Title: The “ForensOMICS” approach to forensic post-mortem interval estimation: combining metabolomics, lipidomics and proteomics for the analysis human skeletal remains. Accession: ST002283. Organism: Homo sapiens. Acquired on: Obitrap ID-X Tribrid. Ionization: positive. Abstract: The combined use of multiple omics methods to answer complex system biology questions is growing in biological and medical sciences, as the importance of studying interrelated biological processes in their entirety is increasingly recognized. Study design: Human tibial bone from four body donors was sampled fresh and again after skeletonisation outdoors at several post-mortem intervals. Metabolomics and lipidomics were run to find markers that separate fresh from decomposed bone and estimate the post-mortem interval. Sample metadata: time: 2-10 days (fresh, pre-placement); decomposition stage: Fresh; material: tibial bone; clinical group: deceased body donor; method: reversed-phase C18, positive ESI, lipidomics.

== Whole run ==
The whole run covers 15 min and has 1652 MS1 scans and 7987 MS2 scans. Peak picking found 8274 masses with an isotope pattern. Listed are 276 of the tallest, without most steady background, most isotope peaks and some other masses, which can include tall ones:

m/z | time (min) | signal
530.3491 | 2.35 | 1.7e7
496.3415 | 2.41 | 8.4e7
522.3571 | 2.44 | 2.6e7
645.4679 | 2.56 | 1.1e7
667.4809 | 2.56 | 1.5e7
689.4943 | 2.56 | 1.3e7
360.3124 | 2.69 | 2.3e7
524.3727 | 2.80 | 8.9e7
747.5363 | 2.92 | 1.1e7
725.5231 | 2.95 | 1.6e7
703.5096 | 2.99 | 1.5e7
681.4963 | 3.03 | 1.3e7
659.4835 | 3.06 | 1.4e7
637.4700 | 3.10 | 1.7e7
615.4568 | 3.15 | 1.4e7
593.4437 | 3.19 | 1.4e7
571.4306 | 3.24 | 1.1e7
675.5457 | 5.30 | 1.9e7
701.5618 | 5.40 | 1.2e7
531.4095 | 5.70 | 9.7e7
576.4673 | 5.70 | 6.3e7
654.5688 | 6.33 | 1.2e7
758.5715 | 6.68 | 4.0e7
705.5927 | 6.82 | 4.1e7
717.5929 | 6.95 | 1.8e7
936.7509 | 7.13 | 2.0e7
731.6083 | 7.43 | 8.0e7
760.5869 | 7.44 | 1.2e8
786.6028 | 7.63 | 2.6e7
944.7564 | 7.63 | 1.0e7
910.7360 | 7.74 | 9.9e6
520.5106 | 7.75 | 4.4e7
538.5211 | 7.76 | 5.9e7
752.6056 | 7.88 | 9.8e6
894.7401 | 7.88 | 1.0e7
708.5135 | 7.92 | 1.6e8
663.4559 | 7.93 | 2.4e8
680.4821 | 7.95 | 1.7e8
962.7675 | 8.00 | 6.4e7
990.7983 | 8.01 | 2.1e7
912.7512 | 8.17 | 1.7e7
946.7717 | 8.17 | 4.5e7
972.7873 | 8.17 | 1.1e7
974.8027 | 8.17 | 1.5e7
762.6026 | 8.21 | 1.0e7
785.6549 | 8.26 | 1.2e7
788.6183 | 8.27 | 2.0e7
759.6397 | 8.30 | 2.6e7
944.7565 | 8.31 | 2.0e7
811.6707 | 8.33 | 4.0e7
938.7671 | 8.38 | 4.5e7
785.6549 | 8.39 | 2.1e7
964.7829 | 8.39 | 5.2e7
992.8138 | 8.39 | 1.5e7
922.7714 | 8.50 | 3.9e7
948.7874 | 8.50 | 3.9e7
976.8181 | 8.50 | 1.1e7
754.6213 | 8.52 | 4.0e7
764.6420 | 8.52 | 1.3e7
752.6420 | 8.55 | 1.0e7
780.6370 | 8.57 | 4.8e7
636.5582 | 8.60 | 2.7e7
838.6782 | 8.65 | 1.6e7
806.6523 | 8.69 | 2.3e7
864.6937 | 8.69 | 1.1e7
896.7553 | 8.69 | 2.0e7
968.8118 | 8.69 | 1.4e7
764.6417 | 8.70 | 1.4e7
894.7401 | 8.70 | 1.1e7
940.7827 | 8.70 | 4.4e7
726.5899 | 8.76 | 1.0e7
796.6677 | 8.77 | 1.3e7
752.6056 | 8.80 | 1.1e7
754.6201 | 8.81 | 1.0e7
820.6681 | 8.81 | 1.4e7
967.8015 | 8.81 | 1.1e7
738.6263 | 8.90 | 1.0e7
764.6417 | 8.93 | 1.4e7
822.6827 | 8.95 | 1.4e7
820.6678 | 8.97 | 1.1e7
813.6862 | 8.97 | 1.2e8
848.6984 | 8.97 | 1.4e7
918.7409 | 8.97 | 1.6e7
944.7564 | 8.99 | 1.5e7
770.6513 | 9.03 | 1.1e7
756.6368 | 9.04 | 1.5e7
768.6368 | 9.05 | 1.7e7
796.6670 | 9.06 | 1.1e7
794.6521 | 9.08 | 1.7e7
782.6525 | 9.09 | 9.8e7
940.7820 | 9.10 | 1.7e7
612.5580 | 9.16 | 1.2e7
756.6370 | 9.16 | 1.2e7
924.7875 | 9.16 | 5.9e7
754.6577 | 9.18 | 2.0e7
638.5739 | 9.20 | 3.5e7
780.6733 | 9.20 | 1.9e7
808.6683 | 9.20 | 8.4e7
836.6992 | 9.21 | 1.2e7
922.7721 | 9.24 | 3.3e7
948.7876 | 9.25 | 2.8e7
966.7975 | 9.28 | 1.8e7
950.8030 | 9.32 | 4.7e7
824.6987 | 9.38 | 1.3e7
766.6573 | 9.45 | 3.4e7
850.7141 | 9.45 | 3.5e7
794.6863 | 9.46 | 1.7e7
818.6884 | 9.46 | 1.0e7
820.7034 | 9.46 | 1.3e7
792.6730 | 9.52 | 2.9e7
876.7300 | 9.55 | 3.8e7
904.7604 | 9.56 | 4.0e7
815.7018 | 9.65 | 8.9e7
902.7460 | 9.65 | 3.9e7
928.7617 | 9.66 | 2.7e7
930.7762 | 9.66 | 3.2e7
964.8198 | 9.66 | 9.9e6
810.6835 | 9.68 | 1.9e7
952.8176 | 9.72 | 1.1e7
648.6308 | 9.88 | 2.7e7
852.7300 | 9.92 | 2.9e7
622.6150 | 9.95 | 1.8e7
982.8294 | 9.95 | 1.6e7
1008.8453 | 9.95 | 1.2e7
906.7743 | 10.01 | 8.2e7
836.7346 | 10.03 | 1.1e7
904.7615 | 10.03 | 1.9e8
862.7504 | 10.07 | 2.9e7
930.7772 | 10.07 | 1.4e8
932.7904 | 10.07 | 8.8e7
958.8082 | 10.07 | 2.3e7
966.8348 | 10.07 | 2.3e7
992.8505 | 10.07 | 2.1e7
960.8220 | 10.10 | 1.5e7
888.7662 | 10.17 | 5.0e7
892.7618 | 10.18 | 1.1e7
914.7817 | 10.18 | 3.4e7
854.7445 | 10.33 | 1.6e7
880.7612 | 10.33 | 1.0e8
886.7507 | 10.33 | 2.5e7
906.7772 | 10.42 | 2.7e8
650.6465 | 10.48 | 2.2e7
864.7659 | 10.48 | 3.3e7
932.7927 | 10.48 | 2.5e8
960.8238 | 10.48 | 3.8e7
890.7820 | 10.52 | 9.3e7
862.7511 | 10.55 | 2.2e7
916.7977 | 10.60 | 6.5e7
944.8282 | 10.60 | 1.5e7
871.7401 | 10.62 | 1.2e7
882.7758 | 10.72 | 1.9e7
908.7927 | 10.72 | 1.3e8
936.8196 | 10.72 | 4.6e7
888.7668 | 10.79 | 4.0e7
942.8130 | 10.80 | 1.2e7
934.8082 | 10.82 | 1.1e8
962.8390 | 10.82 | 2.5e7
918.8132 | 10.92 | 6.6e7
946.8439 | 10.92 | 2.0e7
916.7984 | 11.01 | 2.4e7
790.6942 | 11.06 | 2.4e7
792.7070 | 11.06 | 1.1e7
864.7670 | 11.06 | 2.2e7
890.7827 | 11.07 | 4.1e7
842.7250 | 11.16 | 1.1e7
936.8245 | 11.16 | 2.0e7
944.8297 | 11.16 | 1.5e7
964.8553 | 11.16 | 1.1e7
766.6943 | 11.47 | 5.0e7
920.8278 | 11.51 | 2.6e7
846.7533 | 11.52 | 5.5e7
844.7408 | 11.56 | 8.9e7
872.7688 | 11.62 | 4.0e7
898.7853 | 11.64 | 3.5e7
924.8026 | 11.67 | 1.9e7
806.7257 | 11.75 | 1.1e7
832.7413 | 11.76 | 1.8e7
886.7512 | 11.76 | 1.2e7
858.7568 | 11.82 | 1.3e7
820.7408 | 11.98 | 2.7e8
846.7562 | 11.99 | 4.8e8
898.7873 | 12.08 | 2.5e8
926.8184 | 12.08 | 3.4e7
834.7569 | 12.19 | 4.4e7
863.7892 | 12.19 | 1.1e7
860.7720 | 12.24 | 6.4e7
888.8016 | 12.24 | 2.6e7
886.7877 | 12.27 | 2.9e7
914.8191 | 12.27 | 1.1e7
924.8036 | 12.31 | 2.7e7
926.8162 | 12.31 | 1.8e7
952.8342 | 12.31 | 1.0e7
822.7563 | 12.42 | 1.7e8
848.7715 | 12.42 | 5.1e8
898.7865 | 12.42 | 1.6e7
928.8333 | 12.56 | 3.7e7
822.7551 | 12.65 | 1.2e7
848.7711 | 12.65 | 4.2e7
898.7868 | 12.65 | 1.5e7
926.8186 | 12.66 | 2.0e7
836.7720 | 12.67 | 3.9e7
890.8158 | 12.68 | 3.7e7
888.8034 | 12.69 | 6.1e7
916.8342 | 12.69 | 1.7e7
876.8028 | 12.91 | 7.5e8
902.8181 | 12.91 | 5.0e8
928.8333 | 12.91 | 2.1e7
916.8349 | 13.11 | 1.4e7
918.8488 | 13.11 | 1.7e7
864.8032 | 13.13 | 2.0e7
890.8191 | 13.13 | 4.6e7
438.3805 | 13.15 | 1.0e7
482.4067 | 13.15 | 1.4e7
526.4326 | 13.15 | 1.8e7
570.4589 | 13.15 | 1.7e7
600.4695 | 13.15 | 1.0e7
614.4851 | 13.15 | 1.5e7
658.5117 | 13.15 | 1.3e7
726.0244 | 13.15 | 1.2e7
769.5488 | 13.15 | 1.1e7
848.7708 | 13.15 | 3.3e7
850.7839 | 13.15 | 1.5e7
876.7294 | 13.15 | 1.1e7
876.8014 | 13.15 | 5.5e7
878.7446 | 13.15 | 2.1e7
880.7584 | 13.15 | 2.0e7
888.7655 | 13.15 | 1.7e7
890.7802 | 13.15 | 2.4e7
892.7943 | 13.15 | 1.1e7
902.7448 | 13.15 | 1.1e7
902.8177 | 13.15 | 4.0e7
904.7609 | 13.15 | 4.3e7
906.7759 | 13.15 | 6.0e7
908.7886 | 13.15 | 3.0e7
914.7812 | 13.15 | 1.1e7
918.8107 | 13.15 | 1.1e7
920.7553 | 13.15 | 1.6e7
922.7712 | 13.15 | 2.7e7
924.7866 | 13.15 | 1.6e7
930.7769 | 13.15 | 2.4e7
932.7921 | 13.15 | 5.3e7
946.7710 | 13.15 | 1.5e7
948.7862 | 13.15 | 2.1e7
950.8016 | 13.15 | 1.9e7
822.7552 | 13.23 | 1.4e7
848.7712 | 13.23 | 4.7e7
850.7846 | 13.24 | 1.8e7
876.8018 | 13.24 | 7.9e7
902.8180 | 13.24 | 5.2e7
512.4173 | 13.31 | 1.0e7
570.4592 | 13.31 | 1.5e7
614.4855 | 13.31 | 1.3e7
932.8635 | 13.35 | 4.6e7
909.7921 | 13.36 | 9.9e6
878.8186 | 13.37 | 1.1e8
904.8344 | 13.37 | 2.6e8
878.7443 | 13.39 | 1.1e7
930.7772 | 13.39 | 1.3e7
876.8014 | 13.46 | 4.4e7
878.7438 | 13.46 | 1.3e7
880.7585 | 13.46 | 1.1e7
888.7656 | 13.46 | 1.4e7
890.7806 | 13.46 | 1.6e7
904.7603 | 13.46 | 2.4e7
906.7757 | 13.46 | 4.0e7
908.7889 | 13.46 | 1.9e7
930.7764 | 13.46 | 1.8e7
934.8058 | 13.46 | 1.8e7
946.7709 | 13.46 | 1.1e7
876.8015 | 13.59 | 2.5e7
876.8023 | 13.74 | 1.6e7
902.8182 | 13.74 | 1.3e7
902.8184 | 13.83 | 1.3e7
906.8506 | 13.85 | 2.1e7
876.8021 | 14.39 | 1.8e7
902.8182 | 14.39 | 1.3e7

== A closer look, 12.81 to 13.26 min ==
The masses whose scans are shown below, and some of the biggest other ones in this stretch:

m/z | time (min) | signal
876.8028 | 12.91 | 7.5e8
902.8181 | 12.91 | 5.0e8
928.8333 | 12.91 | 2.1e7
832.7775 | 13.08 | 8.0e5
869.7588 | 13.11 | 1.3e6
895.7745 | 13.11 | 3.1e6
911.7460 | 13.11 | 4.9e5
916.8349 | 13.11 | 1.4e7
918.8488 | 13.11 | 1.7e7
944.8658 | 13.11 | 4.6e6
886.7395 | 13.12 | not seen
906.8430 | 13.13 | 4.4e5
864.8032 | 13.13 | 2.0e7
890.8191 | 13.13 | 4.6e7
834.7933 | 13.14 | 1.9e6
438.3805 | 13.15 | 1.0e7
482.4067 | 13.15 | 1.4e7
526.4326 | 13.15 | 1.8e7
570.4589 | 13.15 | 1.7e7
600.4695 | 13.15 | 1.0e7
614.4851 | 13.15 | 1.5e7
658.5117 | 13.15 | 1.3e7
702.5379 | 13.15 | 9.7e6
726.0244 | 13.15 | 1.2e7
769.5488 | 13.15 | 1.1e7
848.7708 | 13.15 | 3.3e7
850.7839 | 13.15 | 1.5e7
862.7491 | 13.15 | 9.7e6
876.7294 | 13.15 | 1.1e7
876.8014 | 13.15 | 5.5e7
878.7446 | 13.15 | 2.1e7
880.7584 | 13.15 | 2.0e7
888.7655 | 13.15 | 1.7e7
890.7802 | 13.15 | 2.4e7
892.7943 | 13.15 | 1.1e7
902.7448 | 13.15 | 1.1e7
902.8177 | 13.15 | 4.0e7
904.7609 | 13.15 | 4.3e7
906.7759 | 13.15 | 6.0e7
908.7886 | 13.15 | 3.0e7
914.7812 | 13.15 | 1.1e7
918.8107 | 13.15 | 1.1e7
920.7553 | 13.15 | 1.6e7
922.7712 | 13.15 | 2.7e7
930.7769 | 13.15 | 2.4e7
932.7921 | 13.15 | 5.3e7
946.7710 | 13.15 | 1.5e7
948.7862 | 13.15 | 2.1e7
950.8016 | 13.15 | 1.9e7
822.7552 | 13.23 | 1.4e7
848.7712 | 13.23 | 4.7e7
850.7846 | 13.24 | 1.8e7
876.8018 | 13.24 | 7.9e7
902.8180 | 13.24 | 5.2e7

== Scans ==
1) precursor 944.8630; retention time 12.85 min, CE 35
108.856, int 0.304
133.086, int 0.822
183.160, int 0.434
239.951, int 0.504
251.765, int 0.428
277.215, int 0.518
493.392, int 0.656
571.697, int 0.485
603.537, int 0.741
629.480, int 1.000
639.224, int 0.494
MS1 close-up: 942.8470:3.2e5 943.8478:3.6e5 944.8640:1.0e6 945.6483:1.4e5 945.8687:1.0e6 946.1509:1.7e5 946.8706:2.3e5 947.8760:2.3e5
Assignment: The ion is C60H114NO6+. This scan alone may not settle the call.

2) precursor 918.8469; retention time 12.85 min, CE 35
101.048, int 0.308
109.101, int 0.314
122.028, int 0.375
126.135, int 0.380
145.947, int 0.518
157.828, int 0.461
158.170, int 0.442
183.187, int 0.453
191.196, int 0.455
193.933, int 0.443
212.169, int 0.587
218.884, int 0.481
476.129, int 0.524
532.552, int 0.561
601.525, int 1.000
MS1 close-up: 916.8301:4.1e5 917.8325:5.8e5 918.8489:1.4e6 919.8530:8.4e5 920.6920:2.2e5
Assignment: Best ion formula, uncertain: C58H112NO6+. This scan alone may not settle the call. Some main peaks are unassigned, so the spectrum may be mixed.

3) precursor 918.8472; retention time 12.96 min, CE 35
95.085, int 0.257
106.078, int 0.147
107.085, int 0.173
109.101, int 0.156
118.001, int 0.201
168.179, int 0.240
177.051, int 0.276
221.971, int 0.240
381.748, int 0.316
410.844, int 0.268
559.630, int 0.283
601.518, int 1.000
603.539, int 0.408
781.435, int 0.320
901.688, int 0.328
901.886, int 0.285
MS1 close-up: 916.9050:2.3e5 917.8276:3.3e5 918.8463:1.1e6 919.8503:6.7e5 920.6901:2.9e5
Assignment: The ion is C58H112NO6+. This scan alone may not settle the call. Some main peaks are unassigned, so the spectrum may be mixed.

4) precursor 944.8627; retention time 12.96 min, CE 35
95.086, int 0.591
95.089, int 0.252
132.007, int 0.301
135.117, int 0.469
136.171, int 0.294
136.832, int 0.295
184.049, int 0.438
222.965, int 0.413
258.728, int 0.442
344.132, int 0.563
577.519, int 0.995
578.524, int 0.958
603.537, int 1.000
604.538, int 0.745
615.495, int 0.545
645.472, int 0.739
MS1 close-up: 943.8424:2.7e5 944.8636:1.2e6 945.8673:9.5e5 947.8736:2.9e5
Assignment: Peaks explained: 603.537 C39H71O4+, 577.519 C37H69O4+, 95.086 C7H11+. Best ion formula, uncertain: C60H114NO6+.

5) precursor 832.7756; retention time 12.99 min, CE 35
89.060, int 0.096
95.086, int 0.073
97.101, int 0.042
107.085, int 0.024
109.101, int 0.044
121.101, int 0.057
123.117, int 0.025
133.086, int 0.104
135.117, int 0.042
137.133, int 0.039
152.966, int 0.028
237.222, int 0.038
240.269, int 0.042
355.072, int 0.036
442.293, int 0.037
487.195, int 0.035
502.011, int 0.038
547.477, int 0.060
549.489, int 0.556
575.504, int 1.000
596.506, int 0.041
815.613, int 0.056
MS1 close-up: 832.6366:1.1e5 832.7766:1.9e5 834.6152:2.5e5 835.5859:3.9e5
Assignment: Assigned product ions: 575.504 C37H67O4+, 549.489 C35H65O4+, 109.101 C8H13+, 95.086 C7H11+. Ion C53H102NO5+, likely [M+NH4]+ of C53H98O5; structure open.

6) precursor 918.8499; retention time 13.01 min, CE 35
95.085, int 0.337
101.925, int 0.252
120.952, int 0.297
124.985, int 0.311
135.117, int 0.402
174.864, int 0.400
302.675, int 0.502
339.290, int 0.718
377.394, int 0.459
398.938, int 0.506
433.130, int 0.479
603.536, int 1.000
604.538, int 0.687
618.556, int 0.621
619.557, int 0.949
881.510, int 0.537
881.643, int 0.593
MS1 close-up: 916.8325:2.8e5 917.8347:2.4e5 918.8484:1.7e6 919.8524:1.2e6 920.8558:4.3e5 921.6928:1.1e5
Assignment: Fragments: 603.536 C39H71O4+, 339.290 C21H39O3+. Best ion formula, uncertain: C58H112NO6+.

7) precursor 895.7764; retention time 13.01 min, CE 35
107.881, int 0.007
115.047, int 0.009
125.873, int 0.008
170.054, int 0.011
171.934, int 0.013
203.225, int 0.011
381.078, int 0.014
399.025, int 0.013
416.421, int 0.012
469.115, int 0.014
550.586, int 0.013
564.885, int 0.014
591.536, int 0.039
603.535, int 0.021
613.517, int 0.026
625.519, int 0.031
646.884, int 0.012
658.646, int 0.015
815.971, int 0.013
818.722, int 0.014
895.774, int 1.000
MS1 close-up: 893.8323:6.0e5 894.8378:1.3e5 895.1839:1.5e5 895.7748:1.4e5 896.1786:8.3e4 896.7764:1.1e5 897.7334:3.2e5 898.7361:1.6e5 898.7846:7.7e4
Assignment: The ion is C56H104NaO6+. Another ion of the same compound would help confirm this. The spectrum may be mixed.

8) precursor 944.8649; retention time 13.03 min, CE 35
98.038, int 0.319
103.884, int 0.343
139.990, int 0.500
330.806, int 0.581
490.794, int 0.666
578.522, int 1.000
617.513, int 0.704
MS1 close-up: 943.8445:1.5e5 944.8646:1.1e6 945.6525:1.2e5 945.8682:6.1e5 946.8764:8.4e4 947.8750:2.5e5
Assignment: Best ion formula, uncertain: C60H114NO6+.

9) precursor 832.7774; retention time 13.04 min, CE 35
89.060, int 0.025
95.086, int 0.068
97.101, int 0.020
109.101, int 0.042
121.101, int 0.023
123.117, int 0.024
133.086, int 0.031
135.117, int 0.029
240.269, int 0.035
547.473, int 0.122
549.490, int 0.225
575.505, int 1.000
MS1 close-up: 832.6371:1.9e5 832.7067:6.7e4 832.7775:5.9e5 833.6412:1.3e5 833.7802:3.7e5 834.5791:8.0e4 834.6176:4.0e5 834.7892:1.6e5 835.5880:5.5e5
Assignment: Fragment formulas: 575.505 C37H67O4+, 549.490 C35H65O4+. Ion C53H102NO5+, likely [M+NH4]+ of C53H98O5; structure open.

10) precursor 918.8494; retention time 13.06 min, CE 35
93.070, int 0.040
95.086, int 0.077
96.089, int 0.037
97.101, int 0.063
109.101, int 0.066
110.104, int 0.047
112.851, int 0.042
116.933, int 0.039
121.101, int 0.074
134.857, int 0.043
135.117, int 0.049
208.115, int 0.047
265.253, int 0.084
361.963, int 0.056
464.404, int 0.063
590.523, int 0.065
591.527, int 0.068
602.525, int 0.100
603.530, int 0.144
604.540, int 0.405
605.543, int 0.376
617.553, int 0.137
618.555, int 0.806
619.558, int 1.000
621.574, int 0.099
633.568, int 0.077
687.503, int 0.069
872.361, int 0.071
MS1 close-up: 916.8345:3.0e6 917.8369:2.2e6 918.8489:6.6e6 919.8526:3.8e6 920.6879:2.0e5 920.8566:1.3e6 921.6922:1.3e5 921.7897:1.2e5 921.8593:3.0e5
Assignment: Assigned product ions: 617.553 C40H73O4+, 265.253 C18H33O+, 109.101 C8H13+, 97.101 C7H13+, 95.086 C7H11+. The ion is C58H112NO6+.

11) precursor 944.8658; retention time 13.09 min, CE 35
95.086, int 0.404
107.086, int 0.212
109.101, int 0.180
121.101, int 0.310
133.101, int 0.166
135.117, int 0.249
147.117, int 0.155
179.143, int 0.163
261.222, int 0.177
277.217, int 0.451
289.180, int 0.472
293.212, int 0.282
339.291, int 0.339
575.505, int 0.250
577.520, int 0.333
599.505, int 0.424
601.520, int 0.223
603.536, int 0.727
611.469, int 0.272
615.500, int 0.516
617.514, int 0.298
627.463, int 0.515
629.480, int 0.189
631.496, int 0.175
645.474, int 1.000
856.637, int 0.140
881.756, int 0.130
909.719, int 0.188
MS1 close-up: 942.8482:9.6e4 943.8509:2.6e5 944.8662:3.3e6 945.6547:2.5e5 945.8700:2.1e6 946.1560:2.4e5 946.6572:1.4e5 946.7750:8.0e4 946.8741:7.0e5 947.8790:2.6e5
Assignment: Assigned product ions: 603.536 C39H71O4+, 577.520 C37H69O4+, 339.291 C21H39O3+, 289.180 C18H25O3+, 277.217 C18H29O2+, 95.086 C7H11+. Best ion formula, uncertain: C60H114NO6+. Likely class: Glycerolipids.

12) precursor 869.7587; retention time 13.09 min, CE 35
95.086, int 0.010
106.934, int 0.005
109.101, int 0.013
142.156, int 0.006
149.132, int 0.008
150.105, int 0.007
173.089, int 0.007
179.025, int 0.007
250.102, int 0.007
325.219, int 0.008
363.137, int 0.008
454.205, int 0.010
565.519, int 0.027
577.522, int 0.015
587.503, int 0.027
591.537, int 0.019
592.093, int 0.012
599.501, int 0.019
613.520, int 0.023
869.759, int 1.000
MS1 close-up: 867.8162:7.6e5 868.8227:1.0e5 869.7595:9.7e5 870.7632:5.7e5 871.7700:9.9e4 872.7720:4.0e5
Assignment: Peaks explained: 613.520 C38H70NaO4+, 599.501 C37H68NaO4+, 591.537 C38H71O4+, 149.132 C11H17+, 109.101 C8H13+, 95.086 C7H11+. Ion C54H102NaO6+, likely [M+Na]+ of C54H102O6; structure open.

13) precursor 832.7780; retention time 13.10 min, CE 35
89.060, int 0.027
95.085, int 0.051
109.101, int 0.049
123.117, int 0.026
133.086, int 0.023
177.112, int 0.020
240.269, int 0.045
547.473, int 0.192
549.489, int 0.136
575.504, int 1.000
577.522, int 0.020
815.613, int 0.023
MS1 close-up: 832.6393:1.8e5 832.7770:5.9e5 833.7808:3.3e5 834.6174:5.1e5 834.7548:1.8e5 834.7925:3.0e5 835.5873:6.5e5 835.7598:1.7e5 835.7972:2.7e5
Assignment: Assigned ions: 575.504 C37H67O4+, 547.473 C35H63O4+. Ion C53H102NO5+, likely [M+NH4]+ of C53H98O5; structure open. Likely class: Glycerolipids.

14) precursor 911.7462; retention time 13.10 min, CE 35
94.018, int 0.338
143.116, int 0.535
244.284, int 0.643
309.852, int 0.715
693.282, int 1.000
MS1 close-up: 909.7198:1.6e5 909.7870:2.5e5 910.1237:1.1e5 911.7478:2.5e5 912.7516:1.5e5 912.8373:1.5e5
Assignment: Appears at about the same time as scan 7, and together they fit one molecule, C56H104O6, as [M+Na]+ there and [M+K]+ here. So this ion is probably C56H104KO6+.

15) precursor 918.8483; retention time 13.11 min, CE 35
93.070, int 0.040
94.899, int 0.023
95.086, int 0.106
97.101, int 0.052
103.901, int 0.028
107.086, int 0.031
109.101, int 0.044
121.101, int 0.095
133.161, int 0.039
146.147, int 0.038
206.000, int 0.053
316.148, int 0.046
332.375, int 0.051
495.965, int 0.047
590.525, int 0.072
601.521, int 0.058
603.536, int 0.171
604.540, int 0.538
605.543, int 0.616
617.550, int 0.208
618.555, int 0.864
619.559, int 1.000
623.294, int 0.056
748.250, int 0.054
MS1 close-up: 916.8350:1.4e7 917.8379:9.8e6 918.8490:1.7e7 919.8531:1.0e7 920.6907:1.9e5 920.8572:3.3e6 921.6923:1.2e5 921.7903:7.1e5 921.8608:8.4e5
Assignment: Peaks explained: 617.550 C40H73O4+, 603.536 C39H71O4+, 97.101 C7H13+, 95.086 C7H11+. The ion is C58H112NO6+.

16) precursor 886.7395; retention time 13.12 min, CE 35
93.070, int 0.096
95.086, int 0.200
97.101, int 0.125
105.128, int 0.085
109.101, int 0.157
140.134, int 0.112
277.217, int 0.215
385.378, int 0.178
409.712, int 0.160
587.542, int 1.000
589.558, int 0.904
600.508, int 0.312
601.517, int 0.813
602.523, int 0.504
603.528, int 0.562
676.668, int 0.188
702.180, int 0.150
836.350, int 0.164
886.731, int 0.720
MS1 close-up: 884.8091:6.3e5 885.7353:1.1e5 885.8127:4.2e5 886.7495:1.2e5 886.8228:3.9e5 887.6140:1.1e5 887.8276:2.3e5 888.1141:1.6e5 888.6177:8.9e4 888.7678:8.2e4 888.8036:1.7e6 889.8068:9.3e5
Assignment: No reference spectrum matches. No formula scored well. Small ions: 109.101 C8H13+, 97.101 C7H13+, 95.086 C7H11+, 93.070 C7H9+.

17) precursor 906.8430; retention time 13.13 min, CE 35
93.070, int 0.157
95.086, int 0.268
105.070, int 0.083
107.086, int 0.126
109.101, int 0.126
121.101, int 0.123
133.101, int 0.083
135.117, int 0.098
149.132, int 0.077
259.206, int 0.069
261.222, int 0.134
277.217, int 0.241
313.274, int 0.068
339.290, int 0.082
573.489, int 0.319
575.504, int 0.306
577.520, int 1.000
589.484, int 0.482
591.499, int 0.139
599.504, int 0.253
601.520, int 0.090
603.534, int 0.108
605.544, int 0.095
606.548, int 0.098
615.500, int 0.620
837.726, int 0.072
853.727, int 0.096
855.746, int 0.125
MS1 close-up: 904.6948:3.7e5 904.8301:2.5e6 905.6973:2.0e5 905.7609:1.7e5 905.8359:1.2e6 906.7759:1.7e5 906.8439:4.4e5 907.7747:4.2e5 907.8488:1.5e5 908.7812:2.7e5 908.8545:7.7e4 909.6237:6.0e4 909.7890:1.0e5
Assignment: Best ion formula, uncertain: C57H110NO6+.

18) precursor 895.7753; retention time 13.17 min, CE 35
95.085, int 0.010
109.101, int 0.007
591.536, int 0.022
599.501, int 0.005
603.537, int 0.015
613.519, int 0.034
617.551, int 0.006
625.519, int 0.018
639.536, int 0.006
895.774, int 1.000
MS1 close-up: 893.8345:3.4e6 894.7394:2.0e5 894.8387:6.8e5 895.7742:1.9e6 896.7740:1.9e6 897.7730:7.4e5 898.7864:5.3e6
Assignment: Assigned ions: 625.519 C39H70NaO4+, 603.537 C39H71O4+, 591.536 C38H71O4+, 95.085 C7H11+. Ion C56H104NaO6+, likely [M+Na]+ of C56H104O6; structure open.

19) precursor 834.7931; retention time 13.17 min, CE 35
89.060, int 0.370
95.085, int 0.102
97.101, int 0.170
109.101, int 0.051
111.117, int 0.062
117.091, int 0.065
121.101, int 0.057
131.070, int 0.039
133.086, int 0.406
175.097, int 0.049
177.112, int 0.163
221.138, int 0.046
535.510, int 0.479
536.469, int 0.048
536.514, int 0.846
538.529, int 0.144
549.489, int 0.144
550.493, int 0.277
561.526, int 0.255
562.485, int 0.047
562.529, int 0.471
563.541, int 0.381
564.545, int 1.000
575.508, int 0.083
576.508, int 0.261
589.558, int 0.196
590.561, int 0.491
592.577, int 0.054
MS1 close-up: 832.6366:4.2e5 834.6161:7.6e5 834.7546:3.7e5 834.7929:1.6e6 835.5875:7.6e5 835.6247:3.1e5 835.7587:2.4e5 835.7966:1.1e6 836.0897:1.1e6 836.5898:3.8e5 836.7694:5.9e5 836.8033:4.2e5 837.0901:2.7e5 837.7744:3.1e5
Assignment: Fragments: 563.541 C37H71O3+, 535.510 C35H67O3+. The ion is C53H104NO5+.

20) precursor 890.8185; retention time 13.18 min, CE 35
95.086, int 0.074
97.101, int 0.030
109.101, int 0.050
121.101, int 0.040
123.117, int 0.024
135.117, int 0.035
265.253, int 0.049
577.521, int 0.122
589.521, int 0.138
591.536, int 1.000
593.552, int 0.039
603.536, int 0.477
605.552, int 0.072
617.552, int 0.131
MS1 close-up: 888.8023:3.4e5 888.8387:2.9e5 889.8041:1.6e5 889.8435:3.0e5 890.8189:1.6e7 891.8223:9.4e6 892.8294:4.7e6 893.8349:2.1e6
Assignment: Elutes with scan 18, and together they fit one molecule, C56H104O6, as [M+Na]+ there and [M+NH4]+ here. [M+NH4]+ of TG 53:2, C56H104O6 (rule-based lipid annotation).

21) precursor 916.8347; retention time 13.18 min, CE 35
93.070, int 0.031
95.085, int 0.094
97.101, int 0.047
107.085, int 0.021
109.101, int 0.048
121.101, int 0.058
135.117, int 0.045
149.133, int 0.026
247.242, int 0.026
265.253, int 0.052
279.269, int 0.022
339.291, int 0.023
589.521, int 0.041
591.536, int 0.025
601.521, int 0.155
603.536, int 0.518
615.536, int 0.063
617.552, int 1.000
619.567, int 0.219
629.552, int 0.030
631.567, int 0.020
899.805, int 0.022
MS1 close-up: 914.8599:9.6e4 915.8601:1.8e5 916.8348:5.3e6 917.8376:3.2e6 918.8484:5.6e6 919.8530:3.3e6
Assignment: Assigned ions: 617.552 C40H73O4+, 603.536 C39H71O4+. [M+NH4]+ of TG 55:3, C58H106O6 (rule-based lipid annotation).

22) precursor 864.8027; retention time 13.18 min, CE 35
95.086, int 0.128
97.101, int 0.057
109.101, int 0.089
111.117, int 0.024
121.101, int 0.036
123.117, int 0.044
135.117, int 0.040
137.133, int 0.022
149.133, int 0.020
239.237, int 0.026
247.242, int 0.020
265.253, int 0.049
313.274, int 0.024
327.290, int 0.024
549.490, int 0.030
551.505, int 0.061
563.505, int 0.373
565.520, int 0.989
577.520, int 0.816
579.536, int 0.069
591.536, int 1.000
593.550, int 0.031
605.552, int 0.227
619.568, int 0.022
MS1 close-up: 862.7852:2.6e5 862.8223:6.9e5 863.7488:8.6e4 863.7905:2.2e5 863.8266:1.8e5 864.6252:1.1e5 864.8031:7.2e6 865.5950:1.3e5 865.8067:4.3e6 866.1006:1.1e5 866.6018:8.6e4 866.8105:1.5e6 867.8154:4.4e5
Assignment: Elutes with scan 12, and together they fit one molecule, C54H102O6, as [M+Na]+ there and [M+NH4]+ here. Assigned ions: 605.552 C39H73O4+, 591.536 C38H71O4+, 577.520 C37H69O4+, 565.520 C36H69O4+, 563.505 C36H67O4+, 95.086 C7H11+. triacylglycerol; TG 51:1; C54H102O6; [M+NH4]+.

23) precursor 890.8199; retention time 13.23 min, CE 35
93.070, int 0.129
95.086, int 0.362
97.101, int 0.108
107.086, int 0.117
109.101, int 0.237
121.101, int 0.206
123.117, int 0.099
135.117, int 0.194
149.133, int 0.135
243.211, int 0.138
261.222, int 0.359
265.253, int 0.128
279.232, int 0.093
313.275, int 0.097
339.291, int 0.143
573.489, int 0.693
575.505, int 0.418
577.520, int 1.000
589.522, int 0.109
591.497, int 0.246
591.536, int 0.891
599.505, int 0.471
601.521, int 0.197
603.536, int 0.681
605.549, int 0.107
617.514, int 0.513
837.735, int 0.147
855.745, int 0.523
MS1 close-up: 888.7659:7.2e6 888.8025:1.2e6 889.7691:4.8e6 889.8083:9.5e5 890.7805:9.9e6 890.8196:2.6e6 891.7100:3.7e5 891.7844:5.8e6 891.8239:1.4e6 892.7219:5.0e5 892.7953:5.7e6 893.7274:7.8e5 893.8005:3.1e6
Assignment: Comes out with scan 18, and the two masses fit one molecule, C56H104O6, as [M+Na]+ there and [M+NH4]+ here. That would make the ion C56H108NO6+.

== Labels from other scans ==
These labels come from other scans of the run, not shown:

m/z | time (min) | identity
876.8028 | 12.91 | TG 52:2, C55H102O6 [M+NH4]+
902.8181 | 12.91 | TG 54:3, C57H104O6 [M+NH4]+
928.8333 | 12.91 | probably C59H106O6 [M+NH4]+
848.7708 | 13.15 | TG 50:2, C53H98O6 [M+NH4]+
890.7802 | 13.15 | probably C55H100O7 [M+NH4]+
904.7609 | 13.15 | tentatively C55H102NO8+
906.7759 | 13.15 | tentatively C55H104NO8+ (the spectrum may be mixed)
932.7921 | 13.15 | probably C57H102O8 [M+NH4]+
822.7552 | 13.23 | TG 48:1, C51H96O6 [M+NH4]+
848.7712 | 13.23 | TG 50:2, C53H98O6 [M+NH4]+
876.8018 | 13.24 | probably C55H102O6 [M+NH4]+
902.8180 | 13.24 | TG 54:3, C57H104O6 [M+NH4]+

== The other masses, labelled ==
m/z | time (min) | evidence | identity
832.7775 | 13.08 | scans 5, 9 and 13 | probably C53H98O5 [M+NH4]+
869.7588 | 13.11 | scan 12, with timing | probably [M+Na]+ of the molecule that gives 864.8032 (TG 51:1)
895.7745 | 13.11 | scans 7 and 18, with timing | probably [M+Na]+ of the molecule that gives 890.8191 (TG 53:2)
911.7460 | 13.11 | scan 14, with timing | probably [M+K]+ of the molecule that gives 890.8191 (TG 53:2)
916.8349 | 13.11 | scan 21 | TG 55:3, C58H106O6 [M+NH4]+
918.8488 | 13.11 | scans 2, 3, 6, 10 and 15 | tentatively C58H112NO6+ (the spectrum may be mixed)
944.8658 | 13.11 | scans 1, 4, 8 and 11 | probably C60H114NO6+
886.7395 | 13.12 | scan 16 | no label
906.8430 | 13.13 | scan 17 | perhaps an isotope peak of C57H110NO6+
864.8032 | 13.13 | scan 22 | TG 51:1, C54H102O6 [M+NH4]+
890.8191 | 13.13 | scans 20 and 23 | TG 53:2, C56H104O6 [M+NH4]+
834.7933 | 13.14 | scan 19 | C53H104NO5+
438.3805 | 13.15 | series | likely a PEG-type polymer or detergent, one of a series with steps of C2H4O
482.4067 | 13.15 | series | likely a PEG-type polymer or detergent, one of a series with steps of C2H4O
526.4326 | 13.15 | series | likely a PEG-type polymer or detergent, one of a series with steps of C2H4O
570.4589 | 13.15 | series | likely a PEG-type polymer or detergent, one of a series with steps of C2H4O
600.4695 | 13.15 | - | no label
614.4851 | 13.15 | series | likely a PEG-type polymer or detergent, one of a series with steps of C2H4O
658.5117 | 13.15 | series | likely a PEG-type polymer or detergent, one of a series with steps of C2H4O
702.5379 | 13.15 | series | likely a PEG-type polymer or detergent, one of a series with steps of C2H4O
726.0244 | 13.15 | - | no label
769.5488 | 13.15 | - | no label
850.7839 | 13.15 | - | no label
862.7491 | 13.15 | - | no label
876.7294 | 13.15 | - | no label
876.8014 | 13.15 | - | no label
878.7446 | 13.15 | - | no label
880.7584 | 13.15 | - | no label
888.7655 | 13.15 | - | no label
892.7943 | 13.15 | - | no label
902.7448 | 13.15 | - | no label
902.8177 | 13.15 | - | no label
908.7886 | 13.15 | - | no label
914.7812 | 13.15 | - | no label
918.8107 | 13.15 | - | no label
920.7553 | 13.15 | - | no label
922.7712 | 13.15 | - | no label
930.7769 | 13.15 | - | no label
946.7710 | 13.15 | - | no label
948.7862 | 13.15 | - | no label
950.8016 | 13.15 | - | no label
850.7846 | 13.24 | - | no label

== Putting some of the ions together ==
- At 13.13 min, 3 masses probably come from one molecule, TG 53:2 (C56H104O6): 890.8191 [M+NH4]+, 895.7745 [M+Na]+ and 911.7460 [M+K]+.
- At 13.13 min, 2 masses probably come from one molecule, TG 51:1 (C54H102O6): 864.8032 [M+NH4]+ and 869.7588 [M+Na]+.